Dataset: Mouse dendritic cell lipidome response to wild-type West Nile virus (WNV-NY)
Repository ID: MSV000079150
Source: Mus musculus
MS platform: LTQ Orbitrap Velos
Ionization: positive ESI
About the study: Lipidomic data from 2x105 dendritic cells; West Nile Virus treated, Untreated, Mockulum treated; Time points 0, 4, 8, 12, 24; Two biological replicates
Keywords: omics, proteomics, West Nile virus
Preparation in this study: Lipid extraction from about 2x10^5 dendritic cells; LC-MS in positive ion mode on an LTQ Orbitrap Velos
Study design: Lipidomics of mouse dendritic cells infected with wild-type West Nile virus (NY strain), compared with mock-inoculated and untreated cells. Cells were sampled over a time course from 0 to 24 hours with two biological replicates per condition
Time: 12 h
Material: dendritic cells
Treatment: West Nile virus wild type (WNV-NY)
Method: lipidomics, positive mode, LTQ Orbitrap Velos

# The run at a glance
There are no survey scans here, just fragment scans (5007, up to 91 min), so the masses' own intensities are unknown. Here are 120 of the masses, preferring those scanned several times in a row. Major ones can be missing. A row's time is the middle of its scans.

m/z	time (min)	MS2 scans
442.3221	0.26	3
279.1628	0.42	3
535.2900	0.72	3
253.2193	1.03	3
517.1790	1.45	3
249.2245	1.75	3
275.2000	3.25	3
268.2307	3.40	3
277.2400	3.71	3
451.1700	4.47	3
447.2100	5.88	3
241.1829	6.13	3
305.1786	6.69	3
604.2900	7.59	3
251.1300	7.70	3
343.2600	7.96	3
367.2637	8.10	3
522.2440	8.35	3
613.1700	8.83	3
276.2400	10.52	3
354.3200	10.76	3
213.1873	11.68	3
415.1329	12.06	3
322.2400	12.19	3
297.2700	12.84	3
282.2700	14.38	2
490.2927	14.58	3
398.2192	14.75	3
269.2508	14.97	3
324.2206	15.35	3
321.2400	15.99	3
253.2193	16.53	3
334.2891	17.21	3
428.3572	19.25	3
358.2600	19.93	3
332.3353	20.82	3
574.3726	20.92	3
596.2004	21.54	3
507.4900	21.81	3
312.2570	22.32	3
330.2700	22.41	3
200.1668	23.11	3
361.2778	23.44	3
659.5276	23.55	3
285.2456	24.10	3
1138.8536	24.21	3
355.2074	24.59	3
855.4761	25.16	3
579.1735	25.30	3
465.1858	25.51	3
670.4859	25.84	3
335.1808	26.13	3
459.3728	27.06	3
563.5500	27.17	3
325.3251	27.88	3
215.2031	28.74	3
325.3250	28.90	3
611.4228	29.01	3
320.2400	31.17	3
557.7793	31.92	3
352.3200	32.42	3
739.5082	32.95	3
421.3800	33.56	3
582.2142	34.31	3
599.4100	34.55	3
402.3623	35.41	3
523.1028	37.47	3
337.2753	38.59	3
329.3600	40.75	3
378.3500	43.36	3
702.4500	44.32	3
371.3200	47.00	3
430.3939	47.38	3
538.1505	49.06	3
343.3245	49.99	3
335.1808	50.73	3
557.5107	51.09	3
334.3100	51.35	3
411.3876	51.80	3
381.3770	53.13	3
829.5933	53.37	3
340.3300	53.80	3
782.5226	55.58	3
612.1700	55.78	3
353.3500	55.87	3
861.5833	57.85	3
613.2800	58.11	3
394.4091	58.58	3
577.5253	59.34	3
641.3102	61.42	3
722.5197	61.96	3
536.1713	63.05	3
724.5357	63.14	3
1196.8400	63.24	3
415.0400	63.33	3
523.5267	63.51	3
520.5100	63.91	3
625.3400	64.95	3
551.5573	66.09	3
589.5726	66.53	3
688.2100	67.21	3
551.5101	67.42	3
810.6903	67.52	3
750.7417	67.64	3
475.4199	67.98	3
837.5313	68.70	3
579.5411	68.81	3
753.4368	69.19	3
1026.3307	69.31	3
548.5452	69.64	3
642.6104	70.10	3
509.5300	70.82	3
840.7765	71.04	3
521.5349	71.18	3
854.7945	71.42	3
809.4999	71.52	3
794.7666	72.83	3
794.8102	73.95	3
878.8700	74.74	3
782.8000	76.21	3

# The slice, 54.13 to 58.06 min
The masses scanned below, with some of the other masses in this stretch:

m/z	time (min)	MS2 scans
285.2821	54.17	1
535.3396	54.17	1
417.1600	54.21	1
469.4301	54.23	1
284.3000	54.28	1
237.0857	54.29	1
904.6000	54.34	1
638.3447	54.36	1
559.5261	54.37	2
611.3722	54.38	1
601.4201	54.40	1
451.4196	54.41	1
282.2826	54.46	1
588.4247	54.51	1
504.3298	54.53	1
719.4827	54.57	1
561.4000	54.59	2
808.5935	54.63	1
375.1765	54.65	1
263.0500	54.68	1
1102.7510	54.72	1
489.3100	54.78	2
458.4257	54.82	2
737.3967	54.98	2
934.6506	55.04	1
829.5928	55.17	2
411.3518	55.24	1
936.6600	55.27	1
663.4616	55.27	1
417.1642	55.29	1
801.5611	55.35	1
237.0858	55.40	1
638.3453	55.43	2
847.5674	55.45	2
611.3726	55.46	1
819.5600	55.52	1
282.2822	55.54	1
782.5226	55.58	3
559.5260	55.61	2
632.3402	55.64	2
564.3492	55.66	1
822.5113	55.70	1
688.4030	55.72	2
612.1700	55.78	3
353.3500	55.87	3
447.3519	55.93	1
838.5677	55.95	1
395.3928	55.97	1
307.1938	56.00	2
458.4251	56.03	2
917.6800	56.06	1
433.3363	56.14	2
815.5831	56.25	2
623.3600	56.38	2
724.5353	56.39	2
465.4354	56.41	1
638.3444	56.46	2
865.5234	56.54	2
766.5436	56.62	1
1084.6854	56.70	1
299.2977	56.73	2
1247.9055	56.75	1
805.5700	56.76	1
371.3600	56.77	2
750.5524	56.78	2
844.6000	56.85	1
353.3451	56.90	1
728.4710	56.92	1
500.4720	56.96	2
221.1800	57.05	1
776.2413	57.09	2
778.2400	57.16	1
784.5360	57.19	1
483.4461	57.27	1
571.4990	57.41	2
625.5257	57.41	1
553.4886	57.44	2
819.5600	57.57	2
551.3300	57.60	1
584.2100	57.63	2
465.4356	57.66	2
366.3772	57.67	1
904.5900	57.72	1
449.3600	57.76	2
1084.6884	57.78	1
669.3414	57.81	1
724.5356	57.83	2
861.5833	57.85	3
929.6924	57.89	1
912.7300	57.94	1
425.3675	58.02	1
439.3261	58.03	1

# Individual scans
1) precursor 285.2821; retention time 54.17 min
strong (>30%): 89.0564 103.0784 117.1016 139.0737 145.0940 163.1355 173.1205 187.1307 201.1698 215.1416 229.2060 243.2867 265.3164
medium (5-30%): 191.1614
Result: No confident match or formula.

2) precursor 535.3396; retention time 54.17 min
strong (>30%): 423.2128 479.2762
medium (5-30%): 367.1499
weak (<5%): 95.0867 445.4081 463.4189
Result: Ranked ion formulas (unconfirmed): C41H43+, score 0.09. Mass differences fit C4H8 to 479.2762.

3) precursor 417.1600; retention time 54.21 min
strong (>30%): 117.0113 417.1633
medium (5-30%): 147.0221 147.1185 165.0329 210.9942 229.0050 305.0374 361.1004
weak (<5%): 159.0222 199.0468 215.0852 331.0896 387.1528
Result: [M+H]+ of C19H30O6P2; a weak lead is CC(C)(C)c1ccc(OP2OCC3(COP(O)OC3)CO2)c(C(C)(C)C)c1 or something close to it.
Peak assignments: 417.1633 precursor; 387.1528 C18H29O5P2+ (loss of CH2O); 361.1004 C15H23O6P2+ (loss of C4H8); 331.0896 C14H21O5P2+ (loss of C5H10O); 305.0374 C11H15O6P2+ (loss of C8H16); 159.0222 C6H8O3P+; 147.1185 C11H15+; 147.0221 C5H8O3P+
Candidates for C19H30O6P2 [M+H]+, with the chance of each: 0.35 CC(C)(C)c1ccc(OP2OCC3(COP(O)OC3)CO2)c(C(C)(C)C)c1; 0.03 CC(C)(C)c1cccc(C(C)(C)C)c1OP1OCC2(COP(O)OC2)CO1 (in silico); 0.62 none of these

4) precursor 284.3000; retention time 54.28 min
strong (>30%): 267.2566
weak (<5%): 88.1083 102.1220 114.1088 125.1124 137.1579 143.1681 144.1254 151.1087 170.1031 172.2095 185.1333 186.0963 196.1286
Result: Ranked ion formulas (unconfirmed): C18H38NO+, score 0.18.

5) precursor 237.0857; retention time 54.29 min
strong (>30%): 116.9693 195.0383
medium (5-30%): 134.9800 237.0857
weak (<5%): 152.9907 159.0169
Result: Probably not a sample metabolite as such: calcium adduct ion, CaC8H21O3S+.

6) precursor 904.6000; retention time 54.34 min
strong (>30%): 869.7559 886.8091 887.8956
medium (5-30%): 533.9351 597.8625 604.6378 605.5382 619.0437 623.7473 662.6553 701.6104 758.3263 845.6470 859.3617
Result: Ion formula probably C47H87NO13P+. This scan alone may not settle the call. Some main peaks are unassigned, so the spectrum may be mixed.

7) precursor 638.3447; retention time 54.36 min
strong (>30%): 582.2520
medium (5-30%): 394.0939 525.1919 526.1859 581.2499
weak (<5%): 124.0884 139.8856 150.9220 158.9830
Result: Ion formula probably C33H54NO7P2+. This ion alone may not settle the call. Some main peaks are unassigned, so the spectrum may be mixed.

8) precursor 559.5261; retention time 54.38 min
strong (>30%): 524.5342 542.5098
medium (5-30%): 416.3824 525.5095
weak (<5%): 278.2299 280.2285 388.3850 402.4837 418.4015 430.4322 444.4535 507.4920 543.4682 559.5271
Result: Ion formula probably C36H67N2O2+. This scan alone may not settle the call. Some main peaks are unassigned, so the spectrum may be mixed.

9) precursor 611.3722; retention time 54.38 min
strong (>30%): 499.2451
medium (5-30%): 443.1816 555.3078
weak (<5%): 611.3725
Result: Ion formula probably C40H52O3P+.
Peak assignments: 611.3725 precursor; 555.3078 C36H44O3P+ (loss of C4H8); 499.2451 C32H36O3P+ (loss of C8H16); 443.1816 C28H28O3P+ (loss of C12H24)
Candidates for C40H51O3P [M+H]+, with the chance of each: 0.10 CC(C)(C)c1ccc(OP(Oc2ccc(-c3ccccc3)cc2)Oc2ccc(C(C)(C)C)cc2C(C)(C)C)c(C(C)(C)C)c1 (in silico); 0.90 none of these

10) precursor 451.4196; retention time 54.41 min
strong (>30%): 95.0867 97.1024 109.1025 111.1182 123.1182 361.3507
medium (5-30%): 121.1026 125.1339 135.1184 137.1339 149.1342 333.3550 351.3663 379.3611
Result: Ion formula C29H55O3+; adduct and structure open.
Peak assignments: 379.3611 C25H47O2+ (loss of C4H8O); 361.3507 C25H45O+ (loss of C4H10O2); 351.3663 C24H47O+ (loss of C5H8O2); 333.3550 C24H45+ (loss of C5H10O3); 149.1342 C11H17+; 137.1339 C10H17+; 135.1184 C10H15+; 125.1339 C9H17+; 123.1182 C9H15+; 121.1026 C9H13+; 111.1182 C8H15+; 109.1025 C8H13+; 97.1024 C7H13+; 95.0867 C7H11+

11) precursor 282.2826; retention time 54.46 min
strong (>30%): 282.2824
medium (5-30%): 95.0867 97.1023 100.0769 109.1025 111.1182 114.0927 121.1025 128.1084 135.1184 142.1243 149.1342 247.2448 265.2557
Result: A weak lead: FA 18:1 amide, C18H35NO, [M+H]+.
Peak assignments: 282.2824 precursor; 265.2557 C18H33O+ (loss of NH3); 247.2448 C18H31+ (loss of H2O + NH3); 149.1342 C11H17+; 142.1243 C8H16NO+ (loss of C10H20); 135.1184 C10H15+; 128.1084 C7H14NO+ (loss of C11H22); 121.1025 C9H13+; 114.0927 C6H12NO+ (loss of C12H24); 111.1182 C8H15+ (loss of C10H21NO); 109.1025 C8H13+ (loss of C10H23NO); 100.0769 C5H10NO+ (loss of C13H26); 97.1023 C7H13+ (loss of C11H23NO); 95.0867 C7H11+ (loss of C11H25NO)

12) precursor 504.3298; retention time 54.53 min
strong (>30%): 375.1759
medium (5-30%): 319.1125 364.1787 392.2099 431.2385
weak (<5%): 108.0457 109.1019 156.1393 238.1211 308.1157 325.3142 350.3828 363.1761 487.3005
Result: Likely formula C29H43O4P ([M+NH4]+, ion C29H47NO4P+).
Peak assignments: 487.3005 C29H44O4P+ (loss of NH3); 431.2385 C25H36O4P+ (loss of C4H11N); 375.1759 C21H28O4P+ (loss of C8H19N); 319.1125 C17H20O4P+ (loss of C12H27N)
Candidates for C29H43O4P [M+NH4]+, with the chance of each: 0.36 CC(C)(C)c1cc2c(c(C(C)(C)C)c1)OP(=O)(O)Oc1c(cc(C(C)(C)C)cc1C(C)(C)C)C2; 0.64 none of these

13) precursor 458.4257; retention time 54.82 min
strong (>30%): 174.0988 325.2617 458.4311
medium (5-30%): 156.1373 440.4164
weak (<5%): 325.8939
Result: Ion formula C27H56NO4+; adduct and structure open. This scan alone may not settle the call. Some main peaks are unassigned, so the spectrum may be mixed.

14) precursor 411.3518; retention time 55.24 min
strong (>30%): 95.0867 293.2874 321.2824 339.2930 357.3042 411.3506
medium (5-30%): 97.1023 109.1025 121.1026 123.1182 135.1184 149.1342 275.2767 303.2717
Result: Ion formula probably C25H47O4+.
Peak assignments: 411.3506 precursor; 357.3042 C21H41O4+ (loss of C4H6); 339.2930 C21H39O3+ (loss of C4H8O); 321.2824 C21H37O2+ (loss of C4H10O2); 293.2874 C20H37O+ (loss of C5H10O3); 275.2767 C20H35+ (loss of C5H12O4); 149.1342 C11H17+; 135.1184 C10H15+; 123.1182 C9H15+; 121.1026 C9H13+; 109.1025 C8H13+; 97.1023 C7H13+; 95.0867 C7H11+

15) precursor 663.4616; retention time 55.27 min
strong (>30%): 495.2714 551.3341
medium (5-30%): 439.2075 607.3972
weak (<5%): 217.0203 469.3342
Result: [M+H]+ of C42H63O4P, probably Tris(2,4-di-tert-butylphenyl)phosphate, CC(C)(C)c1ccc(OP(=O)(Oc2ccc(C(C)(C)C)cc2C(C)(C)C)Oc2ccc(C(C)(C)C)cc2C(C)(C)C)c(C(C)(C)C)c1.
Peak assignments: 607.3972 C38H56O4P+ (loss of C4H8); 551.3341 C34H48O4P+ (loss of C8H16); 495.2714 C30H40O4P+ (loss of C12H24); 439.2075 C26H32O4P+
Candidates for C42H63O4P [M+H]+, with the chance of each: 0.80 Tris(2,4-di-tert-butylphenyl)phosphate, CC(C)(C)c1ccc(OP(=O)(Oc2ccc(C(C)(C)C)cc2C(C)(C)C)Oc2ccc(C(C)(C)C)cc2C(C)(C)C)c(C(C)(C)C)c1; 0.04 tris(3,5-ditert-butylphenyl) phosphate, CC(C)(C)c1cc(OP(=O)(Oc2cc(C(C)(C)C)cc(C(C)(C)C)c2)Oc2cc(C(C)(C)C)cc(C(C)(C)C)c2)cc(C(C)(C)C)c1; 0.16 none of these

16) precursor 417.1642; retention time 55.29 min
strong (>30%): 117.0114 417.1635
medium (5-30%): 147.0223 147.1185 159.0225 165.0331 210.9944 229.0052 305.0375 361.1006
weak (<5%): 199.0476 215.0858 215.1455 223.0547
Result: [M+H]+ of C19H30O6P2; a weak lead is CC(C)(C)c1ccc(OP2OCC3(COP(O)OC3)CO2)c(C(C)(C)C)c1 or something close to it.
Peak assignments: 417.1635 precursor; 361.1006 C15H23O6P2+ (loss of C4H8); 305.0375 C11H15O6P2+ (loss of C8H16); 159.0225 C6H8O3P+; 147.1185 C11H15+; 147.0223 C5H8O3P+
Candidates for C19H30O6P2 [M+H]+, with the chance of each: 0.34 CC(C)(C)c1ccc(OP2OCC3(COP(O)OC3)CO2)c(C(C)(C)C)c1; 0.03 CC(C)(C)c1cccc(C(C)(C)C)c1OP1OCC2(COP(O)OC2)CO1 (in silico); 0.63 none of these

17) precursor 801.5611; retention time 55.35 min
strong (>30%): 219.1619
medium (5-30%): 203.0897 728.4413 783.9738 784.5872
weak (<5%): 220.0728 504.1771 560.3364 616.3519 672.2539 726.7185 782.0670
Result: Likely formula C48H69N3O6 ([M+NH4]+, ion C48H73N4O6+). This ion alone may not settle the call.
Peak assignments: 203.0897 C16H11+

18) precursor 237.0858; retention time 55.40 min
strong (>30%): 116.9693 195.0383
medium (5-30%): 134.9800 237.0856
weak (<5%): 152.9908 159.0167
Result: Probably not a sample metabolite as such: calcium adduct ion, CaC8H21O3S+.

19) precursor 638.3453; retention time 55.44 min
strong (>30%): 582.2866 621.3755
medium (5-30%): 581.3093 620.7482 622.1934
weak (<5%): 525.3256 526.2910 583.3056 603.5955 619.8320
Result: Ion formula probably C33H54NO7P2+. This ion alone may not settle the call.
Peak assignments: 582.2866 C29H46NO7P2+ (loss of C4H8)

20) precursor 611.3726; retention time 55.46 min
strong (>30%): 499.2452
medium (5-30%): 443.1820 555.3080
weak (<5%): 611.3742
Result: Ion formula probably C40H52O3P+. Likely class: Benzene and substituted derivatives.
Peak assignments: 611.3742 precursor; 555.3080 C36H44O3P+ (loss of C4H8); 499.2452 C32H36O3P+ (loss of C8H16); 443.1820 C28H28O3P+ (loss of C12H24)
Candidates for C40H51O3P [M+H]+, with the chance of each: 0.10 CC(C)(C)c1ccc(OP(Oc2ccc(-c3ccccc3)cc2)Oc2ccc(C(C)(C)C)cc2C(C)(C)C)c(C(C)(C)C)c1 (in silico); 0.90 none of these

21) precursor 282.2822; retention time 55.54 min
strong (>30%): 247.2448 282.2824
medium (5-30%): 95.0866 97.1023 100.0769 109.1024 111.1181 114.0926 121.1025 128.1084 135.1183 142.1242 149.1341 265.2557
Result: A weak lead: FA 18:1 amide, C18H35NO, [M+H]+.
Peak assignments: 282.2824 precursor; 265.2557 C18H33O+ (loss of NH3); 247.2448 C18H31+ (loss of H2O + NH3); 149.1341 C11H17+; 142.1242 C8H16NO+ (loss of C10H20); 135.1183 C10H15+; 128.1084 C7H14NO+ (loss of C11H22); 121.1025 C9H13+; 114.0926 C6H12NO+ (loss of C12H24); 111.1181 C8H15+ (loss of C10H21NO); 109.1024 C8H13+ (loss of C10H23NO); 100.0769 C5H10NO+ (loss of C13H26); 97.1023 C7H13+ (loss of C11H23NO); 95.0866 C7H11+ (loss of C11H25NO)

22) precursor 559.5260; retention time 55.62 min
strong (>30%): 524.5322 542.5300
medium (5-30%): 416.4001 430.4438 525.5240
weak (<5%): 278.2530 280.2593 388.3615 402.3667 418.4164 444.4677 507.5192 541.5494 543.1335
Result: Ion formula probably C36H67N2O2+. This scan alone may not settle the call. Some main peaks are unassigned, so the spectrum may be mixed.

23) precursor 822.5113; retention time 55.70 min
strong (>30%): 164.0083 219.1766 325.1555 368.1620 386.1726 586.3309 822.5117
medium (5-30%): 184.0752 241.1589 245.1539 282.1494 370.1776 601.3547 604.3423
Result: Likely formula C48H69N3O7 ([M+Na]+, ion C48H69N3NaO7+).
Peak assignments: 822.5117 precursor; 164.0083 C4H3N3NaO3+
Candidates for C48H69N3O7 [M+Na]+, with the chance of each: 0.07 CC(C)(C)c1cc(Cn2c(=O)n(Cc3cc(C(C)(C)C)c(O)c(C(C)(C)C)c3)c(=O)n(Cc3cc(C(C)(C)C)c(O)c(C(C)(C)CO)c3)c2=O)cc(C(C)(C)C)c1O (in silico); 0.04 CC(C)(C)c1cc(Cn2c(=O)n(Cc3cc(C(C)(C)C)c(O)c(C(C)(C)C)c3)c(=O)n(C(O)c3cc(C(C)(C)C)c(O)c(C(C)(C)C)c3)c2=O)cc(C(C)(C)C)c1O (in silico); 0.04 CC(C)(C)c1cc(Cn2c(=O)n(Cc3cc(C(C)(C)C)c(O)c(C(C)(C)C)c3)c(=O)n(Cc3cc(C(C)(C)C)c(O)c(C(C)(C)C)c3O)c2=O)cc(C(C)(C)C)c1O (in silico); 0.85 none of these

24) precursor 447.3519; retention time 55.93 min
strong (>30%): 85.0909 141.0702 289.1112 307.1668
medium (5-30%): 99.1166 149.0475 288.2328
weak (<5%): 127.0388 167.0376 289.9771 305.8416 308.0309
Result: Ion formula probably C28H47O4+. This scan alone may not settle the call. Some main peaks are unassigned, so the spectrum may be mixed.

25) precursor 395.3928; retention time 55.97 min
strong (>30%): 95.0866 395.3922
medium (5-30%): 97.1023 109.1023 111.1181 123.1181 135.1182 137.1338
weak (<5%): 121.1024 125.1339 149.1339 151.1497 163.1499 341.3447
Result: Likely formula C26H50O2 ([M+H]+, ion C26H51O2+).
Peak assignments: 395.3922 precursor; 341.3447 C22H45O2+ (loss of C4H6); 163.1499 C12H19+; 151.1497 C11H19+; 149.1339 C11H17+; 137.1338 C10H17+; 135.1182 C10H15+; 125.1339 C9H17+; 123.1181 C9H15+; 121.1024 C9H13+; 111.1181 C8H15+; 109.1023 C8H13+; 97.1023 C7H13+; 95.0866 C7H11+

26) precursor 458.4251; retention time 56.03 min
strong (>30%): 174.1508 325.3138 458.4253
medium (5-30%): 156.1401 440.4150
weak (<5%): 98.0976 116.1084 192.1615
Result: Likely formula C27H55NO4 ([M+H]+, ion C27H56NO4+).
Peak assignments: 458.4253 precursor; 440.4150 C27H54NO3+ (loss of H2O); 325.3138 C21H41O2+ (loss of C6H15NO2); 174.1508 C9H20NO2+; 156.1401 C9H18NO+
Candidates for C27H55NO4 [M+H]+, with the chance of each: 0.10 CCCCCCCCCCCCCCCCCC(=O)OC(C)CN(CC(C)O)CC(C)O (in silico); 0.90 none of these

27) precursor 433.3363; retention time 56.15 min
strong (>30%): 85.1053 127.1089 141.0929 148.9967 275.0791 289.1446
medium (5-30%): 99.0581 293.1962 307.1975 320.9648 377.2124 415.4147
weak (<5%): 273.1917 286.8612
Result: Ion formula probably C25H46NaO4+. This ion alone may not settle the call. Some main peaks are unassigned, so the spectrum may be mixed.

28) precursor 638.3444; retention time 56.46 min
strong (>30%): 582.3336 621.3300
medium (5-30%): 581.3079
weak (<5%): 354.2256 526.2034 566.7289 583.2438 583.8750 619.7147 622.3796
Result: Ion formula probably C33H54NO7P2+. This ion alone may not settle the call.

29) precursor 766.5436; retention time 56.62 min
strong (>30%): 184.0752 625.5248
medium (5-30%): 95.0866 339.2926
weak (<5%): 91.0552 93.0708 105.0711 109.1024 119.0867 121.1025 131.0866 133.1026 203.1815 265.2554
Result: Ion formula C43H77NO8P+; adduct and structure open.
Peak assignments: 625.5248 C41H69O4+ (loss of C2H8NO4P); 339.2926 C21H39O3+; 184.0752 C5H15NO4P+; 119.0867 C9H11+; 95.0866 C7H11+

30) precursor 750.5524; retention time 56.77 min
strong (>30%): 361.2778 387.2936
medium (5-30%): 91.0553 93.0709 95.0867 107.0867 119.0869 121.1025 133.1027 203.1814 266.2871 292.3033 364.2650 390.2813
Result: Ion formula C43H77NO7P+; adduct and structure open.
Peak assignments: 387.2936 C25H39O3+; 361.2778 C23H37O3+; 292.3033 C20H38N+; 266.2871 C18H36N+; 203.1814 C15H23+; 133.1027 C10H13+; 121.1025 C9H13+; 119.0869 C9H11+; 107.0867 C8H11+; 95.0867 C7H11+; 93.0709 C7H9+; 91.0553 C7H7+

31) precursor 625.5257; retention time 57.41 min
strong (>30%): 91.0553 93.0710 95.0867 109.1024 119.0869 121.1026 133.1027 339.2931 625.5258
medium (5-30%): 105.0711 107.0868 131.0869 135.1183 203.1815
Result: Likely formula C41H70O5 ([M+H-H2O]+, ion C41H69O4+).
Peak assignments: 625.5258 precursor; 339.2931 C21H39O3+; 203.1815 C15H23+; 135.1183 C10H15+; 133.1027 C10H13+; 131.0869 C10H11+; 121.1026 C9H13+; 119.0869 C9H11+; 109.1024 C8H13+; 107.0868 C8H11+; 105.0711 C8H9+; 95.0867 C7H11+; 93.0710 C7H9+; 91.0553 C7H7+

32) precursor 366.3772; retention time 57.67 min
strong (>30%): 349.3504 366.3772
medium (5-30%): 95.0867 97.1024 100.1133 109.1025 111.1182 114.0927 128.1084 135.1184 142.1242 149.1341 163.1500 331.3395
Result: Likely formula C24H47NO ([M+H]+, ion C24H48NO+). Likely class: Fatty Acyls.
Peak assignments: 366.3772 precursor; 349.3504 C24H45O+ (loss of NH3); 331.3395 C24H43+ (loss of H2O + NH3); 163.1500 C12H19+; 149.1341 C11H17+; 142.1242 C8H16NO+; 135.1184 C10H15+; 128.1084 C7H14NO+; 114.0927 C6H12NO+; 111.1182 C8H15+; 109.1025 C8H13+; 100.1133 C6H14N+; 97.1024 C7H13+; 95.0867 C7H11+

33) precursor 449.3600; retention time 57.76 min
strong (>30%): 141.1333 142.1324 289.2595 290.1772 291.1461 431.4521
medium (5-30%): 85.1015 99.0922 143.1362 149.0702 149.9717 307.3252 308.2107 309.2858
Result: Low-mass fragments fit 99.0922 C5H11N2+, 85.1015 C6H13+.

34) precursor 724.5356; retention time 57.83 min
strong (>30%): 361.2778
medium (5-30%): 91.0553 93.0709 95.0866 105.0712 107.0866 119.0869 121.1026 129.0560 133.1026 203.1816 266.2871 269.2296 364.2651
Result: Ion formula C41H75NO7P+; adduct and structure open. Likely class: Glycerophospholipids.
Peak assignments: 361.2778 C23H37O3+; 269.2296 C20H29+; 266.2871 C18H36N+; 203.1816 C15H23+; 133.1026 C10H13+; 129.0560 C6H9O3+; 121.1026 C9H13+; 119.0869 C9H11+; 107.0866 C8H11+; 105.0712 C8H9+; 95.0866 C7H11+; 93.0709 C7H9+; 91.0553 C7H7+

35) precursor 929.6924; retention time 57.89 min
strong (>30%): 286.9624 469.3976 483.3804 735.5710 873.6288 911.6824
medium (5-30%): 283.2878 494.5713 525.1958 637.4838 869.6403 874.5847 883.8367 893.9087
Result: Mass differences fit H2O to 911.6824, C4H8 to 873.6288.

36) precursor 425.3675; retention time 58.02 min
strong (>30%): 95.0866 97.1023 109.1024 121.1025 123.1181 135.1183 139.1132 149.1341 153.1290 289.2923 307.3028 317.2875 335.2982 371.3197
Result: Ion formula C26H49O4+; adduct and structure open.
Peak assignments: 371.3197 C22H43O4+ (loss of C4H6); 335.2982 C22H39O2+ (loss of C4H10O2); 307.3028 C21H39O+ (loss of C5H10O3); 289.2923 C21H37+ (loss of C5H12O4); 153.1290 C10H17O+; 149.1341 C11H17+; 139.1132 C9H15O+; 135.1183 C10H15+; 123.1181 C9H15+; 121.1025 C9H13+; 109.1024 C8H13+; 97.1023 C7H13+; 95.0866 C7H11+

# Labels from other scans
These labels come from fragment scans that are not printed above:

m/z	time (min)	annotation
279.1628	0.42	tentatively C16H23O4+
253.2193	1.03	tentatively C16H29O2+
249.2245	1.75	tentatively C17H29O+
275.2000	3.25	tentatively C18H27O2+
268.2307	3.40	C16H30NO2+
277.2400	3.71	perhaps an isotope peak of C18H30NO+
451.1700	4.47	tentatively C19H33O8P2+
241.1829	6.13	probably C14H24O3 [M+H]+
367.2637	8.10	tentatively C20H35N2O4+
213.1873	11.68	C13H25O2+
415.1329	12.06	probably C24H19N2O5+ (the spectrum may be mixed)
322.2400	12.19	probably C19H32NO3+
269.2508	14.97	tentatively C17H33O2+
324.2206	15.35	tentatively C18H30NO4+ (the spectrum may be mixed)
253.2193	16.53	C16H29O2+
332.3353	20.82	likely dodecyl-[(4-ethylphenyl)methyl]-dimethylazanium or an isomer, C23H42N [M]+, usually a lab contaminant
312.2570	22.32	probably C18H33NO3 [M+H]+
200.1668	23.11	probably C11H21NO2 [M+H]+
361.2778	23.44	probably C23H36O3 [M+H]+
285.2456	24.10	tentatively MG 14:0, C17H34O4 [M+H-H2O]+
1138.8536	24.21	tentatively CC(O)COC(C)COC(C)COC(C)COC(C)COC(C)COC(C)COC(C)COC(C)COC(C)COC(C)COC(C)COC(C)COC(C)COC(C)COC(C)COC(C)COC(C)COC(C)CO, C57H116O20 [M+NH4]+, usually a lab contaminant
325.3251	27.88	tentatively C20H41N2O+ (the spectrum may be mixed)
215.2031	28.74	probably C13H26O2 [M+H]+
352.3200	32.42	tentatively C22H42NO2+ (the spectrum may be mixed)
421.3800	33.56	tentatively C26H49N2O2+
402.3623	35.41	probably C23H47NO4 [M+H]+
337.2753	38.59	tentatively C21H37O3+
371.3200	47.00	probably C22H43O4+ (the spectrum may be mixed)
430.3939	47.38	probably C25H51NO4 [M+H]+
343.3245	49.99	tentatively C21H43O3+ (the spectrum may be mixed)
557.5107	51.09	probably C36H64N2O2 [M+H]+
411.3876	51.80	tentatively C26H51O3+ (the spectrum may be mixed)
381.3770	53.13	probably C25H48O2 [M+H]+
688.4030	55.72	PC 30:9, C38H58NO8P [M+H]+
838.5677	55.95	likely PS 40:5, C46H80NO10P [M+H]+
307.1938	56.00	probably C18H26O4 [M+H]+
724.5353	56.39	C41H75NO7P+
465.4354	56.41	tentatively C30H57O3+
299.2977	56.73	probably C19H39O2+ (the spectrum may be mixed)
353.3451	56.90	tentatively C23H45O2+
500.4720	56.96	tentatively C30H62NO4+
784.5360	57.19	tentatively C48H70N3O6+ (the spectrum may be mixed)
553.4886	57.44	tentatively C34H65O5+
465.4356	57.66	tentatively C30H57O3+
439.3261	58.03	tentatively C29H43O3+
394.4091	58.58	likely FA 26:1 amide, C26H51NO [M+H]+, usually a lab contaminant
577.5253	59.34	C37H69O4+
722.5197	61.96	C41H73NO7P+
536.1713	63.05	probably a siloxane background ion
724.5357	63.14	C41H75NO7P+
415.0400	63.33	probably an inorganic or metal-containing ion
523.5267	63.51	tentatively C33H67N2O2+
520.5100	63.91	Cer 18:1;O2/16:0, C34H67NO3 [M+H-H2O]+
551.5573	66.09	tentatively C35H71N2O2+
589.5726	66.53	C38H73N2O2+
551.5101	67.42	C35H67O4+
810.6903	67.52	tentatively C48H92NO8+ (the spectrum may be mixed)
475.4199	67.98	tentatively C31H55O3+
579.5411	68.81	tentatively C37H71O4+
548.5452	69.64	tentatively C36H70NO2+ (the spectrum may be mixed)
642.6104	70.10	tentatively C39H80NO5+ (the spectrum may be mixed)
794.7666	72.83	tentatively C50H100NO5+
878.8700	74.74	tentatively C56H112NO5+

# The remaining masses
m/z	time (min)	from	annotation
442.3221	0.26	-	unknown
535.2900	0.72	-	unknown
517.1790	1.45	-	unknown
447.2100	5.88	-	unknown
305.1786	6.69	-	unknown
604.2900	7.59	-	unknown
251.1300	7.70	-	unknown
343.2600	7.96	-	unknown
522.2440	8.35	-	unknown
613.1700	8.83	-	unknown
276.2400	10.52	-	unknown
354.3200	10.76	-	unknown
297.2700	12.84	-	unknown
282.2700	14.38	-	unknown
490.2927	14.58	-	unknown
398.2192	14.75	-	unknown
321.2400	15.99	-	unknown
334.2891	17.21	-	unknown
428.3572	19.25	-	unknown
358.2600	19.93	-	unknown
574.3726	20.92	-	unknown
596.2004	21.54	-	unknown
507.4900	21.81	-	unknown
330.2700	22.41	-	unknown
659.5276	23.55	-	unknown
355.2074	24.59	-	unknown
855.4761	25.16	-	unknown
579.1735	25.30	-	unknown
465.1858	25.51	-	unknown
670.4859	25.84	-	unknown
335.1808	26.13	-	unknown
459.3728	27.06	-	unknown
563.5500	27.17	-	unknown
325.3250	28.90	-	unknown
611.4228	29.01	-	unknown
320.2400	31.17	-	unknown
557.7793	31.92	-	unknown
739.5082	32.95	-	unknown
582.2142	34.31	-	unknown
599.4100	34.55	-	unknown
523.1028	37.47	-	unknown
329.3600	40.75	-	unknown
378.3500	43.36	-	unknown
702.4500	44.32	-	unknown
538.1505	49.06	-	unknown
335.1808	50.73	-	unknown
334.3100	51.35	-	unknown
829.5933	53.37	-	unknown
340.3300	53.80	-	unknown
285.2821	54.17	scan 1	unknown
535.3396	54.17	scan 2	unknown
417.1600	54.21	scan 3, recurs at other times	tentatively CC(C)(C)c1ccc(OP2OCC3(COP(O)OC3)CO2)c(C(C)(C)C)c1 or an isomer, C19H30O6P2 [M+H]+, usually a lab contaminant (perhaps background, or a peak's tail)
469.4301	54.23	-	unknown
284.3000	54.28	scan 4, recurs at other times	unknown (perhaps background, or a peak's tail)
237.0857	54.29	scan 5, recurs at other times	probably a calcium adduct ion (perhaps background, or a peak's tail)
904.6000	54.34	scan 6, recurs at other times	tentatively C47H87NO13P+ (the spectrum may be mixed) (perhaps background, or a peak's tail)
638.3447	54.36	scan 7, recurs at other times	tentatively C33H54NO7P2+ (the spectrum may be mixed) (perhaps background, or a peak's tail)
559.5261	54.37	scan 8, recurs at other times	tentatively C36H67N2O2+ (the spectrum may be mixed) (perhaps background, or a peak's tail)
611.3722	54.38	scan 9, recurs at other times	tentatively C40H52O3P+ (perhaps background, or a peak's tail)
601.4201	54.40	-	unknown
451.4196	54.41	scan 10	C29H55O3+
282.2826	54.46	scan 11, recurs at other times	tentatively FA 18:1 amide, C18H35NO [M+H]+, usually a lab contaminant (perhaps background, or a peak's tail)
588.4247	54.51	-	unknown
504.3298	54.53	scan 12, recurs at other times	probably C29H43O4P [M+NH4]+ (perhaps background, or a peak's tail)
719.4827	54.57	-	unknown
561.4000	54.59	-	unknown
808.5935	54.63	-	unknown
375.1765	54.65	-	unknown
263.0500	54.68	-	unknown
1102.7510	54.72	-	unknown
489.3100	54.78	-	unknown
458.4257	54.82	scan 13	probably C27H56NO4+ (the spectrum may be mixed)
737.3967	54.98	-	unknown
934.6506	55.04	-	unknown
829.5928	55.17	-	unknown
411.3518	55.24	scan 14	tentatively C25H47O4+
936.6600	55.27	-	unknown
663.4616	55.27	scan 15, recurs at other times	likely Tris(2,4-di-tert-butylphenyl)phosphate, C42H63O4P [M+H]+, usually a lab contaminant (perhaps background, or a peak's tail)
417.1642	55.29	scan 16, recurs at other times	tentatively CC(C)(C)c1ccc(OP2OCC3(COP(O)OC3)CO2)c(C(C)(C)C)c1 or an isomer, C19H30O6P2 [M+H]+, usually a lab contaminant (perhaps background, or a peak's tail)
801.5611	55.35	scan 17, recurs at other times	probably C48H69N3O6 [M+NH4]+ (perhaps background, or a peak's tail)
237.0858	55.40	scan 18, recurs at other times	probably a calcium adduct ion (perhaps background, or a peak's tail)
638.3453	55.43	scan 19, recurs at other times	tentatively C33H54NO7P2+ (perhaps background, or a peak's tail)
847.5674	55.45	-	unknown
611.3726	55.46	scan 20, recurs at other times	tentatively C40H52O3P+ (perhaps background, or a peak's tail)
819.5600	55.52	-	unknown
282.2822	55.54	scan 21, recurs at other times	tentatively FA 18:1 amide, C18H35NO [M+H]+, usually a lab contaminant (perhaps background, or a peak's tail)
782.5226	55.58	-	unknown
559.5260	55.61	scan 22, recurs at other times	tentatively C36H67N2O2+ (the spectrum may be mixed) (perhaps background, or a peak's tail)
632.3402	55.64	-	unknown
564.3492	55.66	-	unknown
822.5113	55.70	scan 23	probably C48H69N3O7 [M+Na]+
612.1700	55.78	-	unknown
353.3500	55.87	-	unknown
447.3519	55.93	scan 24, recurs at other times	tentatively C28H47O4+ (the spectrum may be mixed) (perhaps background, or a peak's tail)
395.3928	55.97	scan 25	probably C26H50O2 [M+H]+
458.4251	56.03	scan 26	probably C27H55NO4 [M+H]+
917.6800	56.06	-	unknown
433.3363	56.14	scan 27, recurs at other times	tentatively C25H46NaO4+ (the spectrum may be mixed) (perhaps background, or a peak's tail)
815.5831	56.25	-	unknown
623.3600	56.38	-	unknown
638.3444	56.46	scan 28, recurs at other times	tentatively C33H54NO7P2+ (perhaps background, or a peak's tail)
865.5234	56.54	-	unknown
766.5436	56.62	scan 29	C43H77NO8P+
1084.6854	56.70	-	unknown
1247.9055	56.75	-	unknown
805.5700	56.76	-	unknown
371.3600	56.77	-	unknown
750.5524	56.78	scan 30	C43H77NO7P+
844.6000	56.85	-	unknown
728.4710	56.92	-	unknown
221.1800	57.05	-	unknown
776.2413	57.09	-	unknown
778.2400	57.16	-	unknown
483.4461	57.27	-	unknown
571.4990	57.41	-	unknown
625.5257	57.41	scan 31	probably C41H70O5 [M+H-H2O]+
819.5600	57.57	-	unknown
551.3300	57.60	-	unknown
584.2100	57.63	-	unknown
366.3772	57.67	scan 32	probably C24H47NO [M+H]+
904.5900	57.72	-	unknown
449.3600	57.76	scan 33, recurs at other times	unknown (perhaps background, or a peak's tail)
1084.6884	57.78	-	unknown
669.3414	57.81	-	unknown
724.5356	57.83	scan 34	C41H75NO7P+
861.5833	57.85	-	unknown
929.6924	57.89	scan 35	unknown
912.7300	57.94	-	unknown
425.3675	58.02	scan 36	C26H49O4+
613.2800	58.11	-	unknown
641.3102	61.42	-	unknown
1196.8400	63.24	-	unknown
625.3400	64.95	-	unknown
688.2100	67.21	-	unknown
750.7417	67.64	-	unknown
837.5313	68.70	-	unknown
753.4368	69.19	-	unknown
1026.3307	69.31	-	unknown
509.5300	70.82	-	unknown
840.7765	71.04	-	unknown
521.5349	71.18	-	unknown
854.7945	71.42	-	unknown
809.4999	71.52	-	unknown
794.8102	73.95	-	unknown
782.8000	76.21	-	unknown